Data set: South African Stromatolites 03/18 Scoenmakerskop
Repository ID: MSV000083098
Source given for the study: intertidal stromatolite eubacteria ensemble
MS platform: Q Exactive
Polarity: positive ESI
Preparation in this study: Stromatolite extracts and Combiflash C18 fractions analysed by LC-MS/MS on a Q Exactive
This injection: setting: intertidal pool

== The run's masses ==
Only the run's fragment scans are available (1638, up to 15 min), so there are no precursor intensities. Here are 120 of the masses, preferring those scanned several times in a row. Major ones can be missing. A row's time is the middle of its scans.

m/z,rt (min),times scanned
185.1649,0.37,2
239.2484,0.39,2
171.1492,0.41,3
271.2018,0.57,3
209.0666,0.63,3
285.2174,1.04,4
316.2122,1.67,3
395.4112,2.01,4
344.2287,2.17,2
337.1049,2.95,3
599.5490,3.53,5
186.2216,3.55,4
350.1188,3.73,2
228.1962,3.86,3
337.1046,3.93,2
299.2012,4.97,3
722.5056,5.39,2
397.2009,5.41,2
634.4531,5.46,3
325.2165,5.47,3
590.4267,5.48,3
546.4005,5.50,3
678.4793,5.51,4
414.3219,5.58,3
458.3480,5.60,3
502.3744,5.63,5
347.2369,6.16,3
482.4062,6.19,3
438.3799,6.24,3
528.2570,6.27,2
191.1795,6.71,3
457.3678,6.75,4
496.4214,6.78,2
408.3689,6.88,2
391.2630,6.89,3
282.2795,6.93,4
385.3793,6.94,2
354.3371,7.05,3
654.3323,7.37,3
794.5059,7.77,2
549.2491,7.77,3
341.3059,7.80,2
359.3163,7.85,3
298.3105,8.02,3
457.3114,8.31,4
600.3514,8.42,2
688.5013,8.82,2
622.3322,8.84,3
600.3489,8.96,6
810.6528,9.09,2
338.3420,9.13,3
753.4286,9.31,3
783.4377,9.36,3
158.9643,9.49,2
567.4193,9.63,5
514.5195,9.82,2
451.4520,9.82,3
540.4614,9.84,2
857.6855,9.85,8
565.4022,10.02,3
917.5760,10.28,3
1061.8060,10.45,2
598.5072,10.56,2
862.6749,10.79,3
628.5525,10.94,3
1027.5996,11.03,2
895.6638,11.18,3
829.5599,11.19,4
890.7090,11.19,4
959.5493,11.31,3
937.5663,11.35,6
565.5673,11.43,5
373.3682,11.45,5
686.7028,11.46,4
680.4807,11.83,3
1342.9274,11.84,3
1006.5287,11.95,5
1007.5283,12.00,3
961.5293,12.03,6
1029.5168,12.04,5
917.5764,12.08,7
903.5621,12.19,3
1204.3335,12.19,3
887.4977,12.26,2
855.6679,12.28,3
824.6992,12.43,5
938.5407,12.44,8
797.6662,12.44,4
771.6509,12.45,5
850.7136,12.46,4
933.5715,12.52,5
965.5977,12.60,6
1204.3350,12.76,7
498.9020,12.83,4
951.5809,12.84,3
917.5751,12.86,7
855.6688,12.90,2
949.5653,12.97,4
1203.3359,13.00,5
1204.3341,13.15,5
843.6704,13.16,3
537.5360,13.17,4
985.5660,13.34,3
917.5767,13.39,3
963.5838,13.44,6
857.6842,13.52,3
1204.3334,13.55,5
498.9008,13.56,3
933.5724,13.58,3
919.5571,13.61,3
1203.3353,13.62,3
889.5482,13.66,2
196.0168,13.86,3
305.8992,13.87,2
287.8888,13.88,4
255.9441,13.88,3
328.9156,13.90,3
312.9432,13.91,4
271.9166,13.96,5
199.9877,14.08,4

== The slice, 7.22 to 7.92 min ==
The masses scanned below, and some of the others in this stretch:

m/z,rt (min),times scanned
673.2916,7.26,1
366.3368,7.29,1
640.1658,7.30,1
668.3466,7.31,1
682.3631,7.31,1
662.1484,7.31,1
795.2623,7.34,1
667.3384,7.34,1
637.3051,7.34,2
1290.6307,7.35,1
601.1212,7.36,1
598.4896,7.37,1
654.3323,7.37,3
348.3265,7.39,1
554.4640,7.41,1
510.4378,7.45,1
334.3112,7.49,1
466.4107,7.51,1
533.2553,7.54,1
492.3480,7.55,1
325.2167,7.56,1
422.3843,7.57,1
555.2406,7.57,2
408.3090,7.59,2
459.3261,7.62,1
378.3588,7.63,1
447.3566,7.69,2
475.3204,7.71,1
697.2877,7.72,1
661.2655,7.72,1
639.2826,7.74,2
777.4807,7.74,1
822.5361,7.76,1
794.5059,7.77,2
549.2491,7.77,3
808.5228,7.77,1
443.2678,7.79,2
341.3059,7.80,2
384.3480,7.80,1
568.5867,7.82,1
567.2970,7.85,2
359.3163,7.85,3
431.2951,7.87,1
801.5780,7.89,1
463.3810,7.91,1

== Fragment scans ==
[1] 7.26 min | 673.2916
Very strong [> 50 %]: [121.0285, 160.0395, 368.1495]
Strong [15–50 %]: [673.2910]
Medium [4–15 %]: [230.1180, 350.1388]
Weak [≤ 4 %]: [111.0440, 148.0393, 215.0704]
Tentative formulas, best first: C41H41N2O7+ 0.21.

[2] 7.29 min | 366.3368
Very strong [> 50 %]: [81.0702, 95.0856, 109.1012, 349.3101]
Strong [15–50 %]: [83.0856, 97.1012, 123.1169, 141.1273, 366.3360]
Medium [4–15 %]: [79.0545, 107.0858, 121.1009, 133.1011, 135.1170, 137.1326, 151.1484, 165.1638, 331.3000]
Composition C23H44NO2+; not identified further.
Peak assignments: 79.0545 = C6H7+; 81.0702 = C6H9+; 83.0856 = C6H11+; 95.0856 = C7H11+; 97.1012 = C7H13+; 107.0858 = C8H11+; 109.1012 = C8H13+; 121.1009 = C9H13+; 123.1169 = C9H15+; 133.1011 = C10H13+; 135.1170 = C10H15+; 137.1326 = C10H17+; 141.1273 = C9H17O+; 151.1484 = C11H19+; 165.1638 = C12H21+; 331.3000 = C23H39O+ (loss of H2O + NH3); 349.3101 = C23H41O2+ (loss of NH3); 366.3360 = C23H44NO2+ (precursor)

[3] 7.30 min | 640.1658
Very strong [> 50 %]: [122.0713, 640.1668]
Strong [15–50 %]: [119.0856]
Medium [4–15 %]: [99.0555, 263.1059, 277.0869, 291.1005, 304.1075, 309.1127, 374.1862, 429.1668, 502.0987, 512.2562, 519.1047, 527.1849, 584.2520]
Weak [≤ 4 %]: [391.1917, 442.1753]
By mass alone: 122.0713 C6H8N3+, 119.0856 C9H11+, 99.0555 C4H7N2O+.

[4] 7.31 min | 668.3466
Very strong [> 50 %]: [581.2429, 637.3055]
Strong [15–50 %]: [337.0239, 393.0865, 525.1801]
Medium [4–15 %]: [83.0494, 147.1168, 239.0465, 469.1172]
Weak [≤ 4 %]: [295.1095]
Tentative formulas, best first: C34H54NO10S+ 0.44. Mass differences fit CH5N to 637.3055. By mass alone: 147.1168 C11H15+, 83.0494 C5H7O+.

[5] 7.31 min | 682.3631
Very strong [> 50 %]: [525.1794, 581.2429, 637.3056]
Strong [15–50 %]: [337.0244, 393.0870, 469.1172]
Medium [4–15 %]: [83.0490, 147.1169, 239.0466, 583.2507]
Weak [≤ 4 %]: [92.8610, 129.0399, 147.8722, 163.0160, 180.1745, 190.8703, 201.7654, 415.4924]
Tentative formulas, best first: C29H57NNaO15+ 0.23. Mass differences fit C2H7N to 637.3056. By mass alone: 147.1169 C11H15+, 83.0490 C5H7O+.

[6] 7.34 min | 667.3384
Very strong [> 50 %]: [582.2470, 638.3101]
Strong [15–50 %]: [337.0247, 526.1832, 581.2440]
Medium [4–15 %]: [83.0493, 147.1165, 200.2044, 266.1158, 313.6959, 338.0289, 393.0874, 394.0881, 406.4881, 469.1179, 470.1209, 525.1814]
By mass alone: 147.1165 C11H15+, 83.0493 C5H7O+.

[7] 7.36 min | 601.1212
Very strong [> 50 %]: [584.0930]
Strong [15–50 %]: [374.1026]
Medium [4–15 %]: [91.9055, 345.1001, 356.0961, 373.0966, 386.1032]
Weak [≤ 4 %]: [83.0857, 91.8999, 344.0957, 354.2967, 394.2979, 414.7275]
Tentative formulas, best first: C29H21N4O11+ 0.40.

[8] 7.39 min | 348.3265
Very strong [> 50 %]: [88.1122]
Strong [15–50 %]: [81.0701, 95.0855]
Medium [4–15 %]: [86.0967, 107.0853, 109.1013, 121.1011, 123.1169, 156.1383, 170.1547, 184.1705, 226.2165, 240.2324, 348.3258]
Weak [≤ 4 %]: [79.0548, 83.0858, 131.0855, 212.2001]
Composition C23H42NO+; not identified further. Likely class: Fatty Acyls.
Peak assignments: 81.0701 = C6H9+; 86.0967 = C5H12N+; 88.1122 = C5H14N+; 95.0855 = C7H11+; 107.0853 = C8H11+; 109.1013 = C8H13+; 121.1011 = C9H13+; 123.1169 = C9H15+; 156.1383 = C9H18NO+; 170.1547 = C10H20NO+; 184.1705 = C11H22NO+; 226.2165 = C14H28NO+; 240.2324 = C15H30NO+; 348.3258 = C23H42NO+ (precursor)

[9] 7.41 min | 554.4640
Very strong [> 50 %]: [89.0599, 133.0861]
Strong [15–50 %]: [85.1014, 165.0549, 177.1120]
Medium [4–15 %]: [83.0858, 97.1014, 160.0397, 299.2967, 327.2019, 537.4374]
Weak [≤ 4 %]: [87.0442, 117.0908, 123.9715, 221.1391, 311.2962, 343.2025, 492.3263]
Likely formula C29H60O8 ([M+NH4]+, ion C29H64NO8+). Likely class: Organooxygen compounds.
Peak assignments: 83.0858 = C6H11+; 85.1014 = C6H13+; 97.1014 = C7H13+; 165.0549 = C9H9O3+; 327.2019 = C14H31O8+; 537.4374 = C29H61O8+ (loss of NH3)
Candidates for C29H60O8 [M+NH4]+, with the chance of each: CCCCCCCCCCCCCCCOCCOCCOCCOCCOCCOCCOCCO, p=0.48; other, p=0.52

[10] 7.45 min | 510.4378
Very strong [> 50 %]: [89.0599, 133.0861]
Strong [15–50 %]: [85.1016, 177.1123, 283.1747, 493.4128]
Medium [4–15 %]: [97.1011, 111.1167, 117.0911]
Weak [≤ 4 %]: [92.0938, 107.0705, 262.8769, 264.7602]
Likely formula C27H56O7 ([M+NH4]+, ion C27H60NO7+). Likely class: Organooxygen compounds.
Peak assignments: 85.1016 = C6H13+; 97.1011 = C7H13+; 111.1167 = C8H15+; 117.0911 = C6H13O2+; 283.1747 = C12H27O7+
Candidates for C27H56O7 [M+NH4]+, with the chance of each: CCCCCCCCCCCCCCCOCCOCCOCCOCCOCCOCCO, p=0.50; other, p=0.50

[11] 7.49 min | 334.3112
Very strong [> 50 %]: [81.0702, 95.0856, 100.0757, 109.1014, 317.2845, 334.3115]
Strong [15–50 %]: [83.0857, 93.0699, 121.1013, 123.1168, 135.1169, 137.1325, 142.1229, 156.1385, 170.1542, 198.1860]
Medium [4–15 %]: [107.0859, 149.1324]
Composition C22H40NO+; not identified further.
Peak assignments: 81.0702 = C6H9+; 83.0857 = C6H11+; 93.0699 = C7H9+; 95.0856 = C7H11+; 100.0757 = C5H10NO+; 107.0859 = C8H11+; 109.1014 = C8H13+; 121.1013 = C9H13+; 123.1168 = C9H15+; 135.1169 = C10H15+; 137.1325 = C10H17+; 142.1229 = C8H16NO+; 149.1324 = C11H17+; 156.1385 = C9H18NO+; 170.1542 = C10H20NO+; 198.1860 = C12H24NO+; 317.2845 = C22H37O+ (loss of NH3); 334.3115 = C22H40NO+ (precursor)

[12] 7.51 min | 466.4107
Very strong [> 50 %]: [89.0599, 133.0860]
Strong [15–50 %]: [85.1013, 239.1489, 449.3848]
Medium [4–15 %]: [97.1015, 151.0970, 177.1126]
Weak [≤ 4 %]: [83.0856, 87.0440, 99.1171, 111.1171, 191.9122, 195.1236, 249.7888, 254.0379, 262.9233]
Tentatively CCCCCCCCCCCCCCCOCCOCCOCCOCCOCCO or a related isomer (C25H52O6, [M+NH4]+). Likely class: Organooxygen compounds.
Peak assignments: 85.1013 = C6H13+; 97.1015 = C7H13+; 151.0970 = C6H15O4+; 239.1489 = C10H23O6+; 449.3848 = C25H53O6+ (loss of NH3)

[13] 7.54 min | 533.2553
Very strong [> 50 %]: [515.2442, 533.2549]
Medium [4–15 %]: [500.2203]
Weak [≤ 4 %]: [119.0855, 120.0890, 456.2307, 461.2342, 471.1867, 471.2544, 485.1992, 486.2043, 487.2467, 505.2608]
Likely formula C33H32N4O3 ([M+H]+, ion C33H33N4O3+). Likely class: Tetrapyrroles and derivatives.
Peak assignments: 500.2203 = C32H28N4O2+•; 505.2608 = C32H33N4O2+ (loss of CO); 515.2442 = C33H31N4O2+ (loss of H2O); 533.2549 = C33H33N4O3+ (precursor)

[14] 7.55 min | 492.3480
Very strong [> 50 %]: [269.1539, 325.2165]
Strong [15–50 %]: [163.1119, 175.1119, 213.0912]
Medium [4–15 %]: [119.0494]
Composition C32H46NO3+; not identified further.
Peak assignments: 119.0494 = C8H7O+; 163.1119 = C11H15O+; 175.1119 = C12H15O+; 213.0912 = C14H13O2+; 269.1539 = C18H21O2+; 325.2165 = C22H29O2+

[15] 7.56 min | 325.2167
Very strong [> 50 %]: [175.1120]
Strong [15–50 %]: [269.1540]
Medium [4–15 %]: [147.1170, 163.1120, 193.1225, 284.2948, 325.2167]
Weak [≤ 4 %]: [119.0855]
Composition C22H29O2+; not identified further.
Peak assignments: 147.1170 = C11H15+; 163.1120 = C11H15O+; 175.1120 = C12H15O+; 193.1225 = C12H17O2+; 269.1540 = C18H21O2+ (loss of C4H8); 325.2167 = C22H29O2+ (precursor)

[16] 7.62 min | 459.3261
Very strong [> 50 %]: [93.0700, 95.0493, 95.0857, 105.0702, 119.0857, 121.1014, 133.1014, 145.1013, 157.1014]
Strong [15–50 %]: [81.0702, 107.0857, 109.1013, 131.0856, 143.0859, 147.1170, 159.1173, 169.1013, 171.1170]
Best ion formula, uncertain: C32H43O2+.
Peak assignments: 81.0702 = C6H9+; 93.0700 = C7H9+; 95.0493 = C6H7O+; 95.0857 = C7H11+; 105.0702 = C8H9+; 107.0857 = C8H11+; 109.1013 = C8H13+; 119.0857 = C9H11+; 121.1014 = C9H13+; 131.0856 = C10H11+; 133.1014 = C10H13+; 143.0859 = C11H11+; 145.1013 = C11H13+; 147.1170 = C11H15+; 157.1014 = C12H13+; 159.1173 = C12H15+; 169.1013 = C13H13+; 171.1170 = C13H15+
Candidates for C32H42O2 [M+H]+, with the chance of each: CC(C=CC=C(C)C=CC=O)=CC=CC=C(C)C=CC=C(C)C=CC1=C(C)CC(O)CC1(C)C, p=0.18; other, p=0.82

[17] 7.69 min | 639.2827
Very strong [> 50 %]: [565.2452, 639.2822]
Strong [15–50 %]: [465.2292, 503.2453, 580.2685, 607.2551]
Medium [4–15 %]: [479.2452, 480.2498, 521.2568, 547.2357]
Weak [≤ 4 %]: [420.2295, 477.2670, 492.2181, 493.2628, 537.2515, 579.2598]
Best ion formula, uncertain: C36H39N4O7+.
Peak assignments: 480.2498 = C27H34N3O5+; 547.2357 = C33H31N4O4+ (loss of C3H8O3); 565.2452 = C33H33N4O5+ (loss of C3H6O2); 607.2551 = C35H35N4O6+ (loss of CH4O); 639.2822 = C36H39N4O7+ (precursor)

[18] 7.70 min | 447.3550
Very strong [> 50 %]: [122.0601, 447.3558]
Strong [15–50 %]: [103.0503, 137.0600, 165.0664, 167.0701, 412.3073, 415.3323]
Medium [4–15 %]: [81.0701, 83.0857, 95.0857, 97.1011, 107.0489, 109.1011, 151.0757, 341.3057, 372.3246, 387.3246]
By mass alone: 151.0757 C9H11O2+, 137.0600 C8H9O2+, 122.0601 C7H8NO+, 109.1011 C8H13+, 107.0489 C7H7O+, 103.0503 C3H7N2O2+, 97.1011 C7H13+, 95.0857 C7H11+, 83.0857 C6H11+, 81.0701 C6H9+.

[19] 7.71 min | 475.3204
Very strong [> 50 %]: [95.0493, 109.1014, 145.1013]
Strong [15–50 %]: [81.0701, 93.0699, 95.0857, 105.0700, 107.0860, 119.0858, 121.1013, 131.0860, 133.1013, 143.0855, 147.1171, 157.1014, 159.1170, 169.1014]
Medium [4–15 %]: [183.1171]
The ion is best explained as C32H43O3+.
Peak assignments: 81.0701 = C6H9+; 93.0699 = C7H9+; 95.0493 = C6H7O+; 95.0857 = C7H11+; 105.0700 = C8H9+; 107.0860 = C8H11+; 109.1014 = C8H13+; 119.0858 = C9H11+; 121.1013 = C9H13+; 131.0860 = C10H11+; 133.1013 = C10H13+; 143.0855 = C11H11+; 145.1013 = C11H13+; 147.1171 = C11H15+; 157.1014 = C12H13+; 159.1170 = C12H15+; 169.1014 = C13H13+; 183.1171 = C14H15+

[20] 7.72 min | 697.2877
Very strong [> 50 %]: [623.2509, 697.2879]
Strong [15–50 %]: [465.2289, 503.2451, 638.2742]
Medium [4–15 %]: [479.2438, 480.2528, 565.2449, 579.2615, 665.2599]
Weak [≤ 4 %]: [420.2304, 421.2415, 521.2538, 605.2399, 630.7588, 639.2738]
Tentative formulas, best first: C37H45O13+ 0.28; C38H41N4O9+ 0.11. Mass differences fit C5H8O4 to 565.2449.

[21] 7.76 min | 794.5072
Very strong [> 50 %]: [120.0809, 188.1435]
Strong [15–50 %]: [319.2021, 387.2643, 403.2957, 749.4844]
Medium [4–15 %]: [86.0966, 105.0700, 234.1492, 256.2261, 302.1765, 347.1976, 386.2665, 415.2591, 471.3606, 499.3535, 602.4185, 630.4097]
Likely formula C44H64N4O8 ([M+NH4]+, ion C44H68N5O8+).
Peak assignments: 86.0966 = C5H12N+; 105.0700 = C8H9+; 120.0809 = C8H10N+; 188.1435 = C13H18N+; 234.1492 = C14H20NO2+; 302.1765 = C18H24NO3+; 319.2021 = C18H27N2O3+; 347.1976 = C19H27N2O4+; 387.2643 = C23H35N2O3+; 403.2957 = C24H39N2O3+; 415.2591 = C24H35N2O4+; 499.3535 = C30H47N2O4+; 630.4097 = C35H56N3O7+; 749.4844 = C43H65N4O7+ (loss of CH3NO)

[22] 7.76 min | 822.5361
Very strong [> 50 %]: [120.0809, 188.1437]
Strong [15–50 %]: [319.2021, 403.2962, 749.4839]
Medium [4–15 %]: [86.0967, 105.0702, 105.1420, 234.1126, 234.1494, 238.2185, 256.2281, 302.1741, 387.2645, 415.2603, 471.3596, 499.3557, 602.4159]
By mass alone: 120.0809 C8H10N+, 86.0967 C5H12N+. Often a marker: 120.0809 (phenylalanine immonium); isomers are possible.

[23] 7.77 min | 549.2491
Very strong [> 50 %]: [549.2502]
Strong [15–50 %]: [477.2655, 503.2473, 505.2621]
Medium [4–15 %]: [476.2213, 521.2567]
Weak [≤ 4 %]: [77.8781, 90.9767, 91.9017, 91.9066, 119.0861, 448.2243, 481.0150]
Best ion formula, uncertain: C33H33N4O4+.
Peak assignments: 119.0861 = C9H11+; 477.2655 = C31H33N4O+ (loss of C2O3); 505.2621 = C32H33N4O2+ (loss of CO2); 521.2567 = C32H33N4O3+ (loss of CO); 549.2502 = C33H33N4O4+ (precursor)
Candidates for C33H32N4O4 [M+H]+, with the chance of each: C=Cc1c(C)c2cc3nc4c5c6[nH]c(cc7nc(cc1[nH]2)C(C)=C7CC)c(C)c6C(=O)OC5(O)C(=O)CCC4C3C, p=0.09; C=CC1=C(C)c2cc3[nH]c(c4c5[nH]c(cc6nc(cc1n2)C(C)=C6CC)c(C)c5C(=O)OC4=O)C(CCC=O)C3C (in silico), p=0.05; other, p=0.86

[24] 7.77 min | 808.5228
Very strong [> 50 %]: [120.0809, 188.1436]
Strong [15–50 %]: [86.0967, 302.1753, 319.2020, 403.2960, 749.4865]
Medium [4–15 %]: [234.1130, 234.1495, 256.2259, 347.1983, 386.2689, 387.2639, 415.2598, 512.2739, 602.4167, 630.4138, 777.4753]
By mass alone: 120.0809 C8H10N+, 86.0967 C5H12N+. Often a marker: 120.0809 (phenylalanine immonium), 86.0967 (leucine or isoleucine immonium); isomers are possible.

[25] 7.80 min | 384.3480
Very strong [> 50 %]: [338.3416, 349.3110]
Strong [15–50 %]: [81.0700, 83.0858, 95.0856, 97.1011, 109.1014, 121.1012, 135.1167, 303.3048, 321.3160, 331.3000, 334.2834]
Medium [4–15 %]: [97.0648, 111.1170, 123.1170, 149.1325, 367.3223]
Likely formula C23H45NO3 ([M+H]+, ion C23H46NO3+).
Peak assignments: 81.0700 = C6H9+; 83.0858 = C6H11+; 95.0856 = C7H11+; 97.0648 = C6H9O+; 97.1011 = C7H13+; 109.1014 = C8H13+; 111.1170 = C8H15+; 121.1012 = C9H13+; 123.1170 = C9H15+; 135.1167 = C10H15+; 149.1325 = C11H17+; 303.3048 = C22H39+; 321.3160 = C22H41O+ (loss of CH5NO2); 331.3000 = C23H39O+ (loss of 2 H2O + NH3); 338.3416 = C22H44NO+ (loss of CH2O2); 349.3110 = C23H41O2+ (loss of H2O + NH3); 367.3223 = C23H43O3+ (loss of NH3)
Candidates for C23H45NO3 [M+H]+, with the chance of each: 23-amino-23-oxotricosanoic acid, NC(=O)CCCCCCCCCCCCCCCCCCCCCC(=O)O, p=0.44; other, p=0.56

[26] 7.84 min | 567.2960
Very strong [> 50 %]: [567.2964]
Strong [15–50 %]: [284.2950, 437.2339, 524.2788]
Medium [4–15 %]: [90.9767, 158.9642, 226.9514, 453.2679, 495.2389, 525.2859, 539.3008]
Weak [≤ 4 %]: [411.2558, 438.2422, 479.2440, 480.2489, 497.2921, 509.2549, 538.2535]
Likely formula C34H38N4O4 ([M+H]+, ion C34H39N4O4+). Likely class: Tetrapyrroles and derivatives.
Peak assignments: 411.2558 = C27H31N4+; 437.2339 = C28H29N4O+; 438.2422 = C30H32NO2+; 453.2679 = C31H35NO2+•; 479.2440 = C30H31N4O2+ (loss of C4H8O2); 495.2389 = C30H31N4O3+ (loss of C4H8O); 497.2921 = C31H37N4O2+ (loss of C3H2O2); 509.2549 = C31H33N4O3+ (loss of C3H6O); 525.2859 = C32H37N4O3+ (loss of C2H2O); 539.3008 = C33H39N4O3+ (loss of CO); 567.2964 = C34H39N4O4+ (precursor)
Candidates for C34H38N4O4 [M+H]+, with the chance of each: CCC1c2cc3[nH]c4c(c5nc(cc6[nH]c(cc(n2)C1C)c(C(C)=O)c6C)C(C)C5CCC(=O)OC)CC(=O)c4c3C, p=0.23; CCC1c2cc3[nH]c4c(c5nc(cc6[nH]c(cc(n2)C1C)c(C(C)=O)c6C)C(C)C5CCC(=O)CO)CC(=O)c4c3C, p=0.10; CCC1c2cc3[nH]c4c(c3C)C(=O)C(C)c4c3nc(cc4[nH]c(cc(n2)C1C)c(C(C)=O)c4C)C(C)C3CCC(=O)O, p=0.04; other, p=0.63

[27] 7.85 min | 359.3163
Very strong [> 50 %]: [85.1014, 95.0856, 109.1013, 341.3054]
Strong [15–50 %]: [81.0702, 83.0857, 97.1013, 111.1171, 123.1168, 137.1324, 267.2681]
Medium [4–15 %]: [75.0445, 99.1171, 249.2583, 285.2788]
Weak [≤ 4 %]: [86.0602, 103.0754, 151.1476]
C21H42O4, [M+H]+: MG 18:0 or an isomer (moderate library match). Compound class: monoacylglycerol.
Peak assignments: 75.0445 = C3H7O2+; 81.0702 = C6H9+; 83.0857 = C6H11+; 85.1014 = C6H13+; 95.0856 = C7H11+; 97.1013 = C7H13+; 99.1171 = C7H15+; 103.0754 = C5H11O2+; 109.1013 = C8H13+; 111.1171 = C8H15+; 123.1168 = C9H15+; 137.1324 = C10H17+; 151.1476 = C11H19+; 249.2583 = C18H33+; 267.2681 = C18H35O+ (loss of C3H8O3); 285.2788 = C18H37O2+ (loss of C3H6O2); 341.3054 = C21H41O3+ (loss of H2O)

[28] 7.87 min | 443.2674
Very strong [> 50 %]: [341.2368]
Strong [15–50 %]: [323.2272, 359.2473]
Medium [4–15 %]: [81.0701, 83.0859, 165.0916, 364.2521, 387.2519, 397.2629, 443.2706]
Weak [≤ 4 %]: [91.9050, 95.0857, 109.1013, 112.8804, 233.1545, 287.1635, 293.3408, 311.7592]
Tentative formulas, best first: C21H39N4O4S+ 0.12. Mass differences fit CH2O2 to 397.2629. By mass alone: 165.0916 C10H13O2+.

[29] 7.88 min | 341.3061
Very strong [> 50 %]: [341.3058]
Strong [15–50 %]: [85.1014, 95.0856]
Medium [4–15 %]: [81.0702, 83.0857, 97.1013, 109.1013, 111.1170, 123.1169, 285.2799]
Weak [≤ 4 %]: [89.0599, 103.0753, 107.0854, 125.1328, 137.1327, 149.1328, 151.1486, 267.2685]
Comes out with scan 27, and together they fit one molecule, C21H42O4, as [M+H]+ there and [M+H-H2O]+ here. Likely the lipid MG 18:0 (C21H42O4, [M+H-H2O]+).
Peak assignments: 81.0702 = C6H9+; 83.0857 = C6H11+; 85.1014 = C6H13+; 95.0856 = C7H11+; 97.1013 = C7H13+; 103.0753 = C5H11O2+; 107.0854 = C8H11+; 109.1013 = C8H13+; 111.1170 = C8H15+; 123.1169 = C9H15+; 125.1328 = C9H17+; 137.1327 = C10H17+; 149.1328 = C11H17+; 151.1486 = C11H19+; 267.2685 = C18H35O+ (loss of C3H6O2); 285.2799 = C18H37O2+ (loss of C3H4O); 341.3058 = C21H41O3+ (precursor)

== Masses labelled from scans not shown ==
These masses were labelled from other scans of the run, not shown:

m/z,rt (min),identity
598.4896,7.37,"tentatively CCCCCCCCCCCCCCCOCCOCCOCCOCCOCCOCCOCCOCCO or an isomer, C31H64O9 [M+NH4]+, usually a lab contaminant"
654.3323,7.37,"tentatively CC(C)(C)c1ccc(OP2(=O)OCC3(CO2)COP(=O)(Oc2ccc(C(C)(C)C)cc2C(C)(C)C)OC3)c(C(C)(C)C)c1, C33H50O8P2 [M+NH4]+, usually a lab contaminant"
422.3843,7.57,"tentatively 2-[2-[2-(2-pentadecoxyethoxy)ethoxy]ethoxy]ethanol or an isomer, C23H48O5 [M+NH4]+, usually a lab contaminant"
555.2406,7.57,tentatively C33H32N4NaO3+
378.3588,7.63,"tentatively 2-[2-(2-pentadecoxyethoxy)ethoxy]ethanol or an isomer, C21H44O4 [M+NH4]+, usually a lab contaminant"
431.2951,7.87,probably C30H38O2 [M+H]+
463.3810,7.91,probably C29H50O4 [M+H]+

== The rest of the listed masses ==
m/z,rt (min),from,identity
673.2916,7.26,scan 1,unknown
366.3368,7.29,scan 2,C23H44NO2+
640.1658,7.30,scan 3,unknown
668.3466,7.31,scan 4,unknown
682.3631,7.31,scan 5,unknown
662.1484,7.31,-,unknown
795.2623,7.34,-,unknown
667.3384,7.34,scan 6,unknown
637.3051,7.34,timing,"probably [M+H]+ of the molecule that gives 654.3323 (C33H50O8P2), usually a lab contaminant"
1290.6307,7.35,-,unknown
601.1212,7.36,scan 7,unknown
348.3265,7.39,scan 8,C23H42NO+
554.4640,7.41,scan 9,"probably C29H60O8 [M+NH4]+, in a PEG-type series, so probably a contaminant"
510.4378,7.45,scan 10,"probably C27H56O7 [M+NH4]+, in a PEG-type series, so probably a contaminant"
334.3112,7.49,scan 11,C22H40NO+
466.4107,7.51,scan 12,"tentatively CCCCCCCCCCCCCCCOCCOCCOCCOCCOCCO or an isomer, C25H52O6 [M+NH4]+, usually a lab contaminant"
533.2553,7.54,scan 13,probably C33H32N4O3 [M+H]+
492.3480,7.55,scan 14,C32H46NO3+
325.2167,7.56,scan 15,C22H29O2+
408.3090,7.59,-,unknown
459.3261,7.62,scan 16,tentatively C32H43O2+
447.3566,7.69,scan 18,unknown
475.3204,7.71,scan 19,C32H43O3+
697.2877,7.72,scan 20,unknown
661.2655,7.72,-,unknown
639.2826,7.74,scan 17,tentatively C36H39N4O7+
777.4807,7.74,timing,probably [M+H]+ of the molecule that gives 794.5059 (C44H64N4O8)
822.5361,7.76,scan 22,unknown
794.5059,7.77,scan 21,probably C44H64N4O8 [M+NH4]+
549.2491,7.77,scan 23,tentatively C33H33N4O4+
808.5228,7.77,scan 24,unknown
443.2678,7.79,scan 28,unknown
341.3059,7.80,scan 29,"likely MG 18:0, C21H42O4 [M+H-H2O]+"
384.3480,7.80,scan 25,probably C23H45NO3 [M+H]+
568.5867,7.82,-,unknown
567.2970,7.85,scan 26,probably C34H38N4O4 [M+H]+
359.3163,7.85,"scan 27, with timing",probably [M+H]+ of the molecule that gives 341.3059 (likely MG 18:0)
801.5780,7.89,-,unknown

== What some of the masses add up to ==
- At 7.37 min, 2 masses probably come from one molecule, tentatively CC(C)(C)c1ccc(OP2(=O)OCC3(CO2)COP(=O)(Oc2ccc(C(C)(C)C)cc2C(C)(C)C)OC3)c(C(C)(C)C)c1 (C33H50O8P2), usually a lab contaminant: 654.3323 [M+NH4]+ and 637.3051 [M+H]+.
- At 7.77 min, 2 masses probably come from one molecule, C44H64N4O8: 794.5059 [M+NH4]+ and 777.4807 [M+H]+.
- At 7.80 min, 2 masses probably come from one molecule, likely MG 18:0 (C21H42O4): 341.3059 [M+H-H2O]+ and 359.3163 [M+H]+.